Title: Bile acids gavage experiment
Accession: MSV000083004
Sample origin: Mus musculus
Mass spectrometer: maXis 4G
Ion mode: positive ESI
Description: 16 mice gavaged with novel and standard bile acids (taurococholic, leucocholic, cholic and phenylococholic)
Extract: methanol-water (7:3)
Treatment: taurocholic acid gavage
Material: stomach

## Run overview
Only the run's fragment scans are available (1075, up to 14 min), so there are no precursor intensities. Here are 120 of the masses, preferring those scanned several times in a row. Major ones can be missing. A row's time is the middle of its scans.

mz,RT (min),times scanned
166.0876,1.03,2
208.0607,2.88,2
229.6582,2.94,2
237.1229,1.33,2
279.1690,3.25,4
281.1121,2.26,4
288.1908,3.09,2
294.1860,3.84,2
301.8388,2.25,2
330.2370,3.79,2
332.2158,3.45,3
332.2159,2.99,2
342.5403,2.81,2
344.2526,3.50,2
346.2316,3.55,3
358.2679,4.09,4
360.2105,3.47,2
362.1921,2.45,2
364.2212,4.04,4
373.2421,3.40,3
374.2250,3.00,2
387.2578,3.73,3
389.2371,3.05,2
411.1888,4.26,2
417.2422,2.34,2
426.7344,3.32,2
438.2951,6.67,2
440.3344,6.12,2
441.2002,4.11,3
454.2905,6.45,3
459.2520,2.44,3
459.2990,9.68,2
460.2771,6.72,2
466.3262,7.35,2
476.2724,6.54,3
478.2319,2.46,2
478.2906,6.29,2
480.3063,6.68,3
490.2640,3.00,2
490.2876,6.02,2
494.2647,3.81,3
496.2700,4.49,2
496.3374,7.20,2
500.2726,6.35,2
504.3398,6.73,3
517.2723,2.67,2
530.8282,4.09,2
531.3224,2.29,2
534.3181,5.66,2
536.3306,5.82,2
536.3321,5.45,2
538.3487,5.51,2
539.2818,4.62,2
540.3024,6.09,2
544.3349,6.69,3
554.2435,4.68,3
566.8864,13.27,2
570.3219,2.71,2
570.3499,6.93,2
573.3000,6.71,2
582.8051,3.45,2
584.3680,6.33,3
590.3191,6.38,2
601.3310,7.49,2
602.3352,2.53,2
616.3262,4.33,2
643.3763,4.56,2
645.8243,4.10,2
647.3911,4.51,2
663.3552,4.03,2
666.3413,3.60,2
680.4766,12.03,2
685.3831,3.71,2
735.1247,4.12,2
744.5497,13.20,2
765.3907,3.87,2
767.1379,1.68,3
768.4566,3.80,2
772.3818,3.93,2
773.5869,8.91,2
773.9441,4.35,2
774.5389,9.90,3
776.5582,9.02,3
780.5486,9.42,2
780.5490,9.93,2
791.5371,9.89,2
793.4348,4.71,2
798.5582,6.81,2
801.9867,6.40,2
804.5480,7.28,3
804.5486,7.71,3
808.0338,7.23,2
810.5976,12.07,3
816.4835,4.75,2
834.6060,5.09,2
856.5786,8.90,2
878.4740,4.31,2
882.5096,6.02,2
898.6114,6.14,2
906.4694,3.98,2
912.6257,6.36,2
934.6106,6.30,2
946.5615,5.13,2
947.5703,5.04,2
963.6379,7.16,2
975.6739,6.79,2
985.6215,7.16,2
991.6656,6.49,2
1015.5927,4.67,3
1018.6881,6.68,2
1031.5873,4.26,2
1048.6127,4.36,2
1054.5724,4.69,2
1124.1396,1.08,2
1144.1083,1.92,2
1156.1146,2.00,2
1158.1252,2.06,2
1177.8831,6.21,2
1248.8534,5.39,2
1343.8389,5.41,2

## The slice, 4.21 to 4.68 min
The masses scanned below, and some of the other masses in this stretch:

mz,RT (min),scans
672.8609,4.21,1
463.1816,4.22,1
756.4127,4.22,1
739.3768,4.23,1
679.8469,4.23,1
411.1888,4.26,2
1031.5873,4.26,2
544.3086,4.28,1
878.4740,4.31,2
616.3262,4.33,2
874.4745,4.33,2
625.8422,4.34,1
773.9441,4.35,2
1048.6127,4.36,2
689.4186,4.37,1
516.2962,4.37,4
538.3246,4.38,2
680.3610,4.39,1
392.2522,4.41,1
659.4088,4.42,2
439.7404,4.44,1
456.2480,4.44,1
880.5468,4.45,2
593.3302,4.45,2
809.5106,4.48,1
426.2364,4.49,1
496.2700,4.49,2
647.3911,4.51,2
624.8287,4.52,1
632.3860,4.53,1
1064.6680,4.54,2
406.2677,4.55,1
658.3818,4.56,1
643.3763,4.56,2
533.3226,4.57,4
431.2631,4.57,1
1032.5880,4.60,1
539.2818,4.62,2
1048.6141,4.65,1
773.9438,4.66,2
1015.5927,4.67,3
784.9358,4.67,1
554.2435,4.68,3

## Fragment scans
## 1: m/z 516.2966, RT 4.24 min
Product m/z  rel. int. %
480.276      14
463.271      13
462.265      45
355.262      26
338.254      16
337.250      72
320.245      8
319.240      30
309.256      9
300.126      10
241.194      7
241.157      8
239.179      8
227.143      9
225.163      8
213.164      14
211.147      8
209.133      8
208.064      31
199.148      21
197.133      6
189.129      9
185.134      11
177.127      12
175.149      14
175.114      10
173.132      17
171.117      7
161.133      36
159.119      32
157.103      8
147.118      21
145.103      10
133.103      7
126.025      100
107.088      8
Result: Composition C26H46NO7S+; not identified further.

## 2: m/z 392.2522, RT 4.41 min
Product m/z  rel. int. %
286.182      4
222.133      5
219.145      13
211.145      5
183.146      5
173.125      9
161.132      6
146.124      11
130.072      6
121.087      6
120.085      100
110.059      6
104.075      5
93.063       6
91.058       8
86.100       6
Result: C21H34N3O4+; most likely C21H33N3O4 as [M+H]+. No structure assigned. Much of the strong signal is not assigned to this ion.

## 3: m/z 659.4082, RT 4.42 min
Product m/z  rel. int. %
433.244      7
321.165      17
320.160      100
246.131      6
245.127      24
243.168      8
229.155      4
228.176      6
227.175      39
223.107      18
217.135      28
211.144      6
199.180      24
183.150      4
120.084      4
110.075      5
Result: C34H55N6O7+; most likely C34H54N6O7 as [M+H]+. No structure assigned. Likely class: Polypeptides.
Peaks:
- 183.150 = C10H19N2O+
- 199.180 = C11H23N2O+
- 211.144 = C11H19N2O2+
- 217.135 = C13H17N2O+
- 223.107 = C11H15N2O3+
- 227.175 = C12H23N2O2+
- 229.155 = C11H21N2O3+
- 320.160 = C16H22N3O4+
- 433.244 = C22H33N4O5+

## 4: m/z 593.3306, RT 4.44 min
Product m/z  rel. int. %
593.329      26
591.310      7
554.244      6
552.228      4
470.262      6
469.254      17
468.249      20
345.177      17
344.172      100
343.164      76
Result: Composition C33H45N4O6+; not identified further. This scan alone may not settle the call.

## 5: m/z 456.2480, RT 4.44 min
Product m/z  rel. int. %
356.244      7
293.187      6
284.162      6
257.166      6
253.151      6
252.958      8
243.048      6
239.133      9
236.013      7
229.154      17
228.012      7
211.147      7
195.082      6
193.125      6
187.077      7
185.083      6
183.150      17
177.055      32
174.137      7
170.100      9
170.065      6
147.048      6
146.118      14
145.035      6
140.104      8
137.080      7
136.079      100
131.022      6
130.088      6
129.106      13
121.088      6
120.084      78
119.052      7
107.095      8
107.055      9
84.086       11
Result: Ion formula probably C25H34N3O5+. Much of the strong signal is not assigned to this ion.

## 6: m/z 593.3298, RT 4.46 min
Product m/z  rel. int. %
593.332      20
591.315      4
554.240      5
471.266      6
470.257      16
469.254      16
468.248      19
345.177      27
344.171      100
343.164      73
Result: C33H45N4O6+; most likely C33H44N4O6 as [M+H]+. No structure assigned. Likely class: Tetrapyrroles and derivatives.
Chance of each structure for C33H44N4O6 [M+H]+:
- CCC1=C(C)C(Cc2[nH]c(C=C3N=C(CC4NC(=O)C(C)C4CC)C(C)=C3CCC(=O)O)c(CCC(=O)O)c2C)NC1=O (in silico): 16%
- other: 84%
Peaks:
- 344.171 = C14H24N4O6+•
- 468.248 = C26H34N3O5+
- 470.257 = C30H34N2O3+•
- 471.266 = C30H35N2O3+
- 593.332 = C33H45N4O6+ (precursor)

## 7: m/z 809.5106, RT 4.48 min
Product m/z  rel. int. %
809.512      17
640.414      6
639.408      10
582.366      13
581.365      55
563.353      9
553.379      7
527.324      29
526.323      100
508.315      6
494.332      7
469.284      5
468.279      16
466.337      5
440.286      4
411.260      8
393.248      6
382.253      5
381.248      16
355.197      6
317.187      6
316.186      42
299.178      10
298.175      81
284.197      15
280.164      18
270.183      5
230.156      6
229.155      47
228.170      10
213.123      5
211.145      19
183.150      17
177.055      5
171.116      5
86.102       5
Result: Ion formula probably C39H69N8O10+.
Peaks:
- 177.055 = C10H9O3+
- 183.150 = C10H19N2O+
- 211.145 = C11H19N2O2+
- 213.123 = C10H17N2O3+
- 228.170 = C11H22N3O2+
- 229.155 = C11H21N2O3+
- 284.197 = C14H26N3O3+
- 809.512 = C39H69N8O10+ (precursor)

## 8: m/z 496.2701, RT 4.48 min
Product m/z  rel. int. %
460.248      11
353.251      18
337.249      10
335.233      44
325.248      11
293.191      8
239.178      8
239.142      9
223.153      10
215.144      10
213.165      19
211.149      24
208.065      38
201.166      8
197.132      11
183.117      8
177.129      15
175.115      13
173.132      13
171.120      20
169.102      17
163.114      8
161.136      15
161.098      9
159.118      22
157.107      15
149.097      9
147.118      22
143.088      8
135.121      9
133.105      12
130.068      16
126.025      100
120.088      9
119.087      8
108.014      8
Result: C26H42NO6S+; most likely C26H41NO6S as [M+H]+. No structure assigned.

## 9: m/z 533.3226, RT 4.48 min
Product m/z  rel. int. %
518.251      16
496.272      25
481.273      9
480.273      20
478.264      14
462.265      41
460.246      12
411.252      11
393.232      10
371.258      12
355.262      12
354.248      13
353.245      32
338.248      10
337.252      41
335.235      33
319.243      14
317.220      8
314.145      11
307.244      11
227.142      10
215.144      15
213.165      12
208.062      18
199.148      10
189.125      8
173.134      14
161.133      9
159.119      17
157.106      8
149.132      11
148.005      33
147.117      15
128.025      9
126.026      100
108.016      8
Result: Composition C26H49N2O7S+; not identified further. Likely class: Steroids and steroid derivatives.
Peaks:
- 147.117 = C11H15+
- 149.132 = C11H17+
- 161.133 = C12H17+
- 189.125 = C8H17N2O3+
- 199.148 = C15H19+
- 213.165 = C16H21+
- 215.144 = C15H19O+
- 307.244 = C23H31+
- 335.235 = C16H35N2O3S+
- 338.248 = C23H32NO+
- 353.245 = C19H33N2O4+
- 355.262 = C24H35O2+
- 371.258 = C24H35O3+
- 393.232 = C19H37O6S+
- 411.252 = C18H39N2O6S+
- 481.273 = C25H41N2O5S+

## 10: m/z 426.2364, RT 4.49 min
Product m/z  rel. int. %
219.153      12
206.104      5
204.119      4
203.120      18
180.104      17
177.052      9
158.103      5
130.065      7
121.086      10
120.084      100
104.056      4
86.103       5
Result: Ion formula probably C24H32N3O4+. Much of the strong signal is not assigned to this ion.

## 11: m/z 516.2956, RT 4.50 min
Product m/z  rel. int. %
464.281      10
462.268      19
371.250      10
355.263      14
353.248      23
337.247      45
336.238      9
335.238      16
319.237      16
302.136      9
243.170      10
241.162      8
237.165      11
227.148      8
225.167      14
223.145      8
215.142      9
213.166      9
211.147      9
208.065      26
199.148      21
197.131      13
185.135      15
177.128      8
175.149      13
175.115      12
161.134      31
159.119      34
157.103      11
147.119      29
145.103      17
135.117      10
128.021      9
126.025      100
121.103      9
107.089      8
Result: Composition C26H46NO7S+; not identified further.

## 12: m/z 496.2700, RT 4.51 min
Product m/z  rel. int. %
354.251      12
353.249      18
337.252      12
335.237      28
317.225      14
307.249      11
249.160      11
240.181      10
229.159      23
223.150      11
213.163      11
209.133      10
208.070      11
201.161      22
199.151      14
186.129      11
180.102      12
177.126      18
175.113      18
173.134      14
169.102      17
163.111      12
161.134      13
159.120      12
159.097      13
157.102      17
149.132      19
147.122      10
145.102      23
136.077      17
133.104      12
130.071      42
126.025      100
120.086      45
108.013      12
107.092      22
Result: C26H42NO6S+; most likely C26H41NO6S as [M+H]+. No structure assigned.

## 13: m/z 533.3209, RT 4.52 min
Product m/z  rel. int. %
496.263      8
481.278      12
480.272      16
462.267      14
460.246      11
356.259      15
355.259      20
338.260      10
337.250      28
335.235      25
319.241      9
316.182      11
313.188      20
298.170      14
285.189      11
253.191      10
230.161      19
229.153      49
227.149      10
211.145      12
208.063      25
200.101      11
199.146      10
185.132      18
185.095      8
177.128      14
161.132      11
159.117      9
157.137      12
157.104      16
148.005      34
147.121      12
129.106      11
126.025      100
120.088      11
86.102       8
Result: Tentatively taurohyocholic acid, CC(CCC(=O)NCCS(=O)(=O)O)C1CCC2C3C(O)C(O)C4CC(O)CCC4(C)C3CCC12C or a related isomer (C26H45NO7S, [M+NH4]+). Likely class: Steroids and steroid derivatives. This scan alone may not settle the call.
Chance of each structure for C26H45NO7S [M+NH4]+:
- taurohyocholic acid, CC(CCC(=O)NCCS(=O)(=O)O)C1CCC2C3C(O)C(O)C4CC(O)CCC4(C)C3CCC12C: 21%
- CC(CCC(=O)NCCS(=O)(=O)O)C1CCC2C3(O)CCC4CC(O)CCC4(C)C3CC(O)C12C: 11%
- CC(CCC(=O)NCCS(=O)(=O)O)C1CCC2(O)C3C(O)CC4CC(O)CCC4(C)C3CCC12C: 5%
- other: 63%
Peaks:
- 126.025 = C5H6N2S+•
- 147.121 = C8H19S+
- 148.005 = C4H6NO3S+
- 157.104 = C9H17S+
- 159.117 = C12H15+
- 161.132 = C12H17+
- 177.128 = C12H17O+
- 185.095 = C13H13O+
- 185.132 = C14H17+
- 211.145 = C11H19N2O2+
- 253.191 = C14H25N2O2+
- 285.189 = C16H29O2S+
- 298.170 = C15H26N2O2S+•
- 313.188 = C16H27NO5+•
- 335.235 = C19H31N2O3+
- 337.250 = C19H33N2O3+
- 338.260 = C24H34O+•
- 355.259 = C19H35N2O4+
- 356.259 = C23H34NO2+
- 462.267 = C26H40NO4S+

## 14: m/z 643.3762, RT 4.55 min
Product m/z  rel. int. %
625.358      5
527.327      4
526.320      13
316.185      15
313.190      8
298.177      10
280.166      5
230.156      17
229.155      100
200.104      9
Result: Ion formula probably C33H51N6O7+. The call may need more than this one scan.
Peaks:
- 200.104 = C8H14N3O3+
- 229.155 = C11H21N2O3+
- 280.166 = C14H22N3O3+
- 298.177 = C14H24N3O4+
- 316.185 = C12H24N6O4+•
- 526.320 = C32H40N5O2+

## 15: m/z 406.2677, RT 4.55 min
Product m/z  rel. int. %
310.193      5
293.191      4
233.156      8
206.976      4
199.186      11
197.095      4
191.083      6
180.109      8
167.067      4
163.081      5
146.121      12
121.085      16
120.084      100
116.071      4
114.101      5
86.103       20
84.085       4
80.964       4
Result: Ion formula probably C22H36N3O4+. This scan alone may not settle the call. Much of the strong signal is not assigned to this ion.

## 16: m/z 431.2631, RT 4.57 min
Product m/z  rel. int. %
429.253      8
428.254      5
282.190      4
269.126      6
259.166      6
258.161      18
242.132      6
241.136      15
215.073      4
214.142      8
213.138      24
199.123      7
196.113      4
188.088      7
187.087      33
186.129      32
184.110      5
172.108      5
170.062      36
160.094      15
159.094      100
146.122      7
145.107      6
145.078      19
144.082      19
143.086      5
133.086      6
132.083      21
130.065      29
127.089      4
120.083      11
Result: C23H35N4O4+; most likely C23H34N4O4 as [M+H]+. No structure assigned.

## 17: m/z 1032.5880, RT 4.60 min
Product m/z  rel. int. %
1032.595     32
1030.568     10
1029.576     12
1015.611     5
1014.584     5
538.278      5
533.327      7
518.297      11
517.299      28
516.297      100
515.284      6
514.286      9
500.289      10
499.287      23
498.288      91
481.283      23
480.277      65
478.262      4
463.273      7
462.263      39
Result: Composition C52H91N2O14S2+; not identified further. What was isolated is the M+1 isotope of that ion.

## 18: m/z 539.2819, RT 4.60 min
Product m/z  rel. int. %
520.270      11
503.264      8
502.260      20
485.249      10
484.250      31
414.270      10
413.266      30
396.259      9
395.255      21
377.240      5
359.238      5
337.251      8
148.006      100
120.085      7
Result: [M+Na]+ of C26H45NO7S; probably Taurocholic acid, CC(CCC(=O)NCCS(=O)(=O)O)C1CCC2C3C(O)CC4CC(O)CCC4(C)C3CC(O)C12C or a near isomer. Likely class: Steroids and steroid derivatives. What was isolated is the M+1 isotope of that ion.

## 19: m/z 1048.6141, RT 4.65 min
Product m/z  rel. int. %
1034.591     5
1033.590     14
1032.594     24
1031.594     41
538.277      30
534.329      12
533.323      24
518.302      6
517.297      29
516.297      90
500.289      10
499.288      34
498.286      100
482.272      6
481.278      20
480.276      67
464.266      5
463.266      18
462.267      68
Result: Elutes with scan 13, and together they fit one molecule, C26H45NO7S, as [M+NH4]+ there and [2M+NH4]+ here. That would make the ion C52H94N3O14S2+.
Peaks:
- 1031.594 = C52H91N2O14S2+ loss of NH3
- 1033.590 = C51H91N3O14S2+•

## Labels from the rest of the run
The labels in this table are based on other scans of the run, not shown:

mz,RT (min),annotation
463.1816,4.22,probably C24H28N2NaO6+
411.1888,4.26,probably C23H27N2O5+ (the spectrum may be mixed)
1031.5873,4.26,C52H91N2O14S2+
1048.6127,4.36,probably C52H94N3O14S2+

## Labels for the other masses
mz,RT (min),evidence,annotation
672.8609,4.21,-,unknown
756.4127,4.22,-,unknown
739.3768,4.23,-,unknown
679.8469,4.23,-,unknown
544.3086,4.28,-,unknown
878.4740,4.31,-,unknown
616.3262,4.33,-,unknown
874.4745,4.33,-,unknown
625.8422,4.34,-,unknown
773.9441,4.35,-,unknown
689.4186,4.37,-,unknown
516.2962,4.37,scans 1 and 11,probably C26H46NO7S+
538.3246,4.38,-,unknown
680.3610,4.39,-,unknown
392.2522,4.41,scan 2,probably C21H33N3O4 [M+H]+ (the spectrum may be mixed)
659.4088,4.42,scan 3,probably C34H54N6O7 [M+H]+
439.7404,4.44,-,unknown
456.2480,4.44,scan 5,tentatively C25H34N3O5+ (the spectrum may be mixed)
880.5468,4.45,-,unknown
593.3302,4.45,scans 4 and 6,probably C33H44N4O6 [M+H]+
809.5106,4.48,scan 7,tentatively C39H69N8O10+
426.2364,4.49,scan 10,tentatively C24H32N3O4+ (the spectrum may be mixed)
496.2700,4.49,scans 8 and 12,probably C26H41NO6S [M+H]+
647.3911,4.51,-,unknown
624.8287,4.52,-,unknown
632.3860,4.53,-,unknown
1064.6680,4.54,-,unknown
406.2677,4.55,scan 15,tentatively C22H36N3O4+ (the spectrum may be mixed)
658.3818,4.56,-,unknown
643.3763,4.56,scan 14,tentatively C33H51N6O7+
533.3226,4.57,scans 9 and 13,"tentatively taurohyocholic acid or an isomer, C26H45NO7S [M+NH4]+"
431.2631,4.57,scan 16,probably C23H34N4O4 [M+H]+
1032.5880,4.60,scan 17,perhaps an isotope peak of C52H91N2O14S2+
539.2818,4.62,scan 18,perhaps an isotope peak of C26H45NNaO7S+
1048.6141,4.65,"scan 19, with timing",probably [2M+NH4]+ of the molecule that gives 533.3226 (tentatively taurohyocholic acid or an isomer)
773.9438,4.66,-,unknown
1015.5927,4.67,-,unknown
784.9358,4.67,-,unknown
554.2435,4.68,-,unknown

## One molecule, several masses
- At 4.57 min, 2 masses probably come from one molecule, tentatively taurohyocholic acid or an isomer (C26H45NO7S): 533.3226 [M+NH4]+ and 1048.6141 [2M+NH4]+.